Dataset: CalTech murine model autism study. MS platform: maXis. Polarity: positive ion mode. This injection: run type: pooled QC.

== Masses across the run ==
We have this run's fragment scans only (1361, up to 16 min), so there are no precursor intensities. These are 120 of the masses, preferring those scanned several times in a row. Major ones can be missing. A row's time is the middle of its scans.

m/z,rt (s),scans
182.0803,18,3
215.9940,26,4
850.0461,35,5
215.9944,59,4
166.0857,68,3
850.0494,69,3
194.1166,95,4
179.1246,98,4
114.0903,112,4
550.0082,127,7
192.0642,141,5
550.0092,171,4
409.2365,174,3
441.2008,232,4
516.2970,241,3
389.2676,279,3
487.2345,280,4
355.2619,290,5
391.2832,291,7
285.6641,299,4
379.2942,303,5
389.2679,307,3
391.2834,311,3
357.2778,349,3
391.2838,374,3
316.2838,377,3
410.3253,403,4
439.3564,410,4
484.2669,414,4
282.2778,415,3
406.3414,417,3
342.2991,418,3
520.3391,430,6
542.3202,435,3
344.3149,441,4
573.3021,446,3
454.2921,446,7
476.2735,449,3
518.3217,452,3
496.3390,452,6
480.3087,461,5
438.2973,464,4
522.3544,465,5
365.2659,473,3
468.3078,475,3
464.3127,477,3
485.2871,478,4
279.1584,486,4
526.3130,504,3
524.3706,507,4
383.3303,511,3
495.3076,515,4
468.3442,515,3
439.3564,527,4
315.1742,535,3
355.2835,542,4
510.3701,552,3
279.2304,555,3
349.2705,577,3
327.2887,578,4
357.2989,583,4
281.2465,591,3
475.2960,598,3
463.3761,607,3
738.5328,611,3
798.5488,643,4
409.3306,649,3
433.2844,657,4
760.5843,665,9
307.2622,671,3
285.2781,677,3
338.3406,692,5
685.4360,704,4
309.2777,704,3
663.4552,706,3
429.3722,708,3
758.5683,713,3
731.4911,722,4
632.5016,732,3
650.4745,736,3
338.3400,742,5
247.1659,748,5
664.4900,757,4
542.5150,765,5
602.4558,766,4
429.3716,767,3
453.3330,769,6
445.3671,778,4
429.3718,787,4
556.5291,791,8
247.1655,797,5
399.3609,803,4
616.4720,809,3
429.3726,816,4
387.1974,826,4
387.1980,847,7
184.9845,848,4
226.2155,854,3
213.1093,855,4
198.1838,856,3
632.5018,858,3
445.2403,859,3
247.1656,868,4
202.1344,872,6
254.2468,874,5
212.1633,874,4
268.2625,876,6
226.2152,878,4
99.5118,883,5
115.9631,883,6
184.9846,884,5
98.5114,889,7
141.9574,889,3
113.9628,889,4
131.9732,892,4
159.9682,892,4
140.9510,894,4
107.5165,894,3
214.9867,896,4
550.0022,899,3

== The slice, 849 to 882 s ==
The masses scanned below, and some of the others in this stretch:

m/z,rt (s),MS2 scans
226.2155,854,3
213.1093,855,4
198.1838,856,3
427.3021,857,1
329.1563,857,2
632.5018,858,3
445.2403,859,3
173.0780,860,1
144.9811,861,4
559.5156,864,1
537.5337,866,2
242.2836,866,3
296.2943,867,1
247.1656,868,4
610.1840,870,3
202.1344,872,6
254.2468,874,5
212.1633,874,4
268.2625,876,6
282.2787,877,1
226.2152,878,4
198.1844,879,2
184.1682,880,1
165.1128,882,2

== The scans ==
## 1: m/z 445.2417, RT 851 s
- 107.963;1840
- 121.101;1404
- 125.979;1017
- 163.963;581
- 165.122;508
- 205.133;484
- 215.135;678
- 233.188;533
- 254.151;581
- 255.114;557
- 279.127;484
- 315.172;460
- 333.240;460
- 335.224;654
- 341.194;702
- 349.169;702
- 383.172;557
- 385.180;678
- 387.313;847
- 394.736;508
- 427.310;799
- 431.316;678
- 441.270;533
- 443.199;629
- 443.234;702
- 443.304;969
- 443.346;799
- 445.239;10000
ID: Fragments with one fitting formula: 165.122 C6H17N2O3+, 121.101 C9H13+. Formula: undetermined. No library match.

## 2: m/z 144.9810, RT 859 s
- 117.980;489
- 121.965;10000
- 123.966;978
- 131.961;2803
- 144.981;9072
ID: Likely inorganic or metal-containing ion. Estimated probability 0.80.

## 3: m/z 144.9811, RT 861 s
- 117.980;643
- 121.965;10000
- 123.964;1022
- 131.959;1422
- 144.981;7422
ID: Likely inorganic or metal-containing ion. Estimated probability 0.80.

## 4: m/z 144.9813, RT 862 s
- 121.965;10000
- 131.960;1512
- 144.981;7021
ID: Likely inorganic or metal-containing ion. Estimated probability 0.80.

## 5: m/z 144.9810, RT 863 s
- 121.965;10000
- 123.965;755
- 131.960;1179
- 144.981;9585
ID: Likely inorganic or metal-containing ion. Estimated probability 0.80.

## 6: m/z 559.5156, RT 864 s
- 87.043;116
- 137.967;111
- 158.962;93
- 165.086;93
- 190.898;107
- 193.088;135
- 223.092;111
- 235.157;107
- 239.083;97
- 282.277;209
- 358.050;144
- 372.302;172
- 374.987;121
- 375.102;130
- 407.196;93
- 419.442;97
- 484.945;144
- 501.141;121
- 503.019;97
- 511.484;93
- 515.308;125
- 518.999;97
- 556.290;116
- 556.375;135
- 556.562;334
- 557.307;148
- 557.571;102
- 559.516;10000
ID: The ion is C34H68N2NaO2+. This ion alone may not settle the call.

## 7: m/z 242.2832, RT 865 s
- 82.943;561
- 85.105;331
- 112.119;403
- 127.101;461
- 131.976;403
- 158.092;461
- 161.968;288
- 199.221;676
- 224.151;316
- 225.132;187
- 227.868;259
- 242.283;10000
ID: Ion formula probably C16H36N+.

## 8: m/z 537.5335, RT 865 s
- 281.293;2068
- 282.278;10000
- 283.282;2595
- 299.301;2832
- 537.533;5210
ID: Tentative formulas, best first: C34H69N2O2+ 0.28. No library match.

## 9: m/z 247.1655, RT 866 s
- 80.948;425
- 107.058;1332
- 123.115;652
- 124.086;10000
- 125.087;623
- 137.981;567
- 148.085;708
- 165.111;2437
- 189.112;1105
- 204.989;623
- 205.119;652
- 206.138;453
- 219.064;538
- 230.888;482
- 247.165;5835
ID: Ion formula probably C12H19N6+. Estimated probability 0.74.
Annotated peaks: 247.165 C12H19N6+ precursor | 206.138 C10H16N5+ (loss of C2H3N) | 205.119 C9H13N6+ (loss of C3H6) | 189.112 C10H13N4+ (loss of C2H6N2) | 148.085 C8H10N3+ (loss of C4H9N3) | 124.086 C6H10N3+

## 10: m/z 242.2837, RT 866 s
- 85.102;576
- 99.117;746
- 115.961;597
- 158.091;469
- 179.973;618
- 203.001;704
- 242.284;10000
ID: The ion is C16H36N+.

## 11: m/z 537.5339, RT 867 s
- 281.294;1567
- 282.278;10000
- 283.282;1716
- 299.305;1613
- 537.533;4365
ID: Tentatively N-[2-(hexadecanoylamino)ethyl]hexadecanamide, CCCCCCCCCCCCCCCC(=O)NCCNC(=O)CCCCCCCCCCCCCCC or a related isomer (C34H68N2O2, [M+H]+). Estimated probability 0.51. Class: Fatty Acyls.
Ranked candidates for C34H68N2O2 [M+H]+: 0.40 N-[2-(hexadecanoylamino)ethyl]hexadecanamide, CCCCCCCCCCCCCCCC(=O)NCCNC(=O)CCCCCCCCCCCCCCC | 0.60 none of these
Annotated peaks: 537.533 C34H69N2O2+ precursor | 299.305 C18H39N2O+ | 282.278 C18H36NO+ | 281.294 C18H37N2+

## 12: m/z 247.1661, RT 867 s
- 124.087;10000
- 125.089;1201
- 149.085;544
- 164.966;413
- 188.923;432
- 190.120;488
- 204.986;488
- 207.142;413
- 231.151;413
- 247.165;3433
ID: The ion is C12H19N6+. This scan alone may not settle the call. Estimated probability 0.96.
Annotated peaks: 247.165 C12H19N6+ precursor | 124.087 C6H10N3+

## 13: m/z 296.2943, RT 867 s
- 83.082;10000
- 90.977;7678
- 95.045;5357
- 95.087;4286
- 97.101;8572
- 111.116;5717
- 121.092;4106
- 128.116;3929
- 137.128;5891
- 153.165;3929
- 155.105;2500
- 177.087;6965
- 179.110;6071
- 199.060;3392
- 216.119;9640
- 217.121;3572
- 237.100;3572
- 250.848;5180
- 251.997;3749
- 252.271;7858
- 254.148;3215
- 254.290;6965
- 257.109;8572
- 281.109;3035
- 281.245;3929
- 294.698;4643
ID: Fragments with one fitting formula: 153.165 C11H21+, 111.116 C8H15+, 97.101 C7H13+. Formula: undetermined. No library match.

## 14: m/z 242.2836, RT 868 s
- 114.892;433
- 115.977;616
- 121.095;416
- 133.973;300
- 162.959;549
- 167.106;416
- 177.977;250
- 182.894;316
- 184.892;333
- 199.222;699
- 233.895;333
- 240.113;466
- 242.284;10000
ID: Ion formula probably C16H36N+.

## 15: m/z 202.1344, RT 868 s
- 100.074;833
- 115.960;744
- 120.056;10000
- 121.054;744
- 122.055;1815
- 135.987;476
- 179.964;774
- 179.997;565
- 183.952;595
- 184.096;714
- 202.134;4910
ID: Ion formula probably C11H21ClN+. This scan alone may not settle the call. Much of the strong signal is not assigned to this ion.

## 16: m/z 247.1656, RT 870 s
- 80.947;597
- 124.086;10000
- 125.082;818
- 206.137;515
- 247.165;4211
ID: Ion formula probably C12H19N6+. This scan alone may not settle the call. Estimated probability 0.90.
Annotated peaks: 247.165 C12H19N6+ precursor | 125.082 C5H9N4+ | 124.086 C6H10N3+

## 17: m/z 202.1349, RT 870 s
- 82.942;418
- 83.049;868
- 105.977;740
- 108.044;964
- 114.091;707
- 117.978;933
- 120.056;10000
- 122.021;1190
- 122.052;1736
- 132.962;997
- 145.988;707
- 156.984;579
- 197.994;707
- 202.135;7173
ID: Ion formula probably C11H21ClN+. This scan alone may not settle the call. Much of the strong signal is not assigned to this ion.

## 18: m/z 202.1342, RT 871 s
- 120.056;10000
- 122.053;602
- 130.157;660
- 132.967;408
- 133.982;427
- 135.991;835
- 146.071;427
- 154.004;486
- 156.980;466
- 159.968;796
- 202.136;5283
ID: Ion formula probably C11H21ClN+. This scan alone may not settle the call. Estimated probability 0.78.
Annotated peaks: 202.136 C11H21ClN+ precursor | 120.056 C5H11ClN+ (loss of C6H10)

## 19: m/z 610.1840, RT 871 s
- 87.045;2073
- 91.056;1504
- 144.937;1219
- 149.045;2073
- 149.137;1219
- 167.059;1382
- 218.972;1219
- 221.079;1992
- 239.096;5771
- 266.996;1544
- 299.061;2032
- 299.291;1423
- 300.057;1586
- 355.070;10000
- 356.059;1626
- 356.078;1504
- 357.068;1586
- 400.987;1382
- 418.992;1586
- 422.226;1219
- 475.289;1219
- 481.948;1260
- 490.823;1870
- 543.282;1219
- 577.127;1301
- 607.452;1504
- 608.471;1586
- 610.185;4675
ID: Fragments with one fitting formula: 87.045 C4H7O2+. Formula: undetermined. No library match.

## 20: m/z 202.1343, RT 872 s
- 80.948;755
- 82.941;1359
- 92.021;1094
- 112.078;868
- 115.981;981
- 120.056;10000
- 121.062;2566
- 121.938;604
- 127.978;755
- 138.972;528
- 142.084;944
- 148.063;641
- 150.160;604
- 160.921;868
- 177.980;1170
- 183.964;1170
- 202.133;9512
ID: The ion is C11H21ClN+. This scan alone may not settle the call. Estimated probability 0.91.
Annotated peaks: 202.133 C11H21ClN+ precursor | 120.056 C5H11ClN+ (loss of C6H10)

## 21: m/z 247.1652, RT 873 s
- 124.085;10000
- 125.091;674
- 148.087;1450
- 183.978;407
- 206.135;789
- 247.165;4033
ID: Ion formula probably C12H19N6+. This scan alone may not settle the call. Much of the strong signal is not assigned to this ion.

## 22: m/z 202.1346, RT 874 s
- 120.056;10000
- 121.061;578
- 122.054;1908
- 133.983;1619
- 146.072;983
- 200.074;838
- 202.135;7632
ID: Ion formula probably C11H21ClN+. This scan alone may not settle the call. Estimated probability 0.89.
Annotated peaks: 202.135 C11H21ClN+ precursor | 146.072 C7H13ClN+ (loss of C4H8) | 120.056 C5H11ClN+ (loss of C6H10)

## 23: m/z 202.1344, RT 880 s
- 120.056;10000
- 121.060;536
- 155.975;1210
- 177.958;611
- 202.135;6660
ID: Ion formula probably C11H21ClN+. This scan alone may not settle the call. Much of the strong signal is not assigned to this ion.

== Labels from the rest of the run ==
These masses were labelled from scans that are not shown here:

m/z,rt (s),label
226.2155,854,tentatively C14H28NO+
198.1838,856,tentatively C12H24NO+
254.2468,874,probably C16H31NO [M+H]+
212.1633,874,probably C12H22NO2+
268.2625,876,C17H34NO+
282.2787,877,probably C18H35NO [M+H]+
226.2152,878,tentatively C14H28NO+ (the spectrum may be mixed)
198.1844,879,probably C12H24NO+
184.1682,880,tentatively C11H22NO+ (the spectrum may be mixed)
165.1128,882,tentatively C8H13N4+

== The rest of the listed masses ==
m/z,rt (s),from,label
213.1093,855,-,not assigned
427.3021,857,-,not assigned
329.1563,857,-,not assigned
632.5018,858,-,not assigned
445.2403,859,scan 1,not assigned
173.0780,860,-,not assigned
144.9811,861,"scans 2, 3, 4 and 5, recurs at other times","probably an inorganic or metal-containing ion (perhaps background, or a peak's tail)"
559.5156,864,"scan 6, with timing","probably [M+Na]+ of the molecule that gives 537.5337 (tentatively N-[2-(hexadecanoylamino)ethyl]hexadecanamide or an isomer), usually a lab contaminant"
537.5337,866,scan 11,"tentatively N-[2-(hexadecanoylamino)ethyl]hexadecanamide or an isomer, C34H68N2O2 [M+H]+, usually a lab contaminant"
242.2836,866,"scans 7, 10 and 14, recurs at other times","tentatively C16H36N+ (perhaps background, or a peak's tail)"
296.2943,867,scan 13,not assigned
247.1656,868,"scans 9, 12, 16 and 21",tentatively C12H19N6+
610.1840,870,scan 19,not assigned
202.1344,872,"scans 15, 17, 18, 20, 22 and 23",tentatively C11H21ClN+ (the spectrum may be mixed)

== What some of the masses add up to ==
- At 866 s, 2 masses probably come from one molecule, tentatively N-[2-(hexadecanoylamino)ethyl]hexadecanamide or an isomer (C34H68N2O2), usually a lab contaminant: 537.5337 [M+H]+ and 559.5156 [M+Na]+.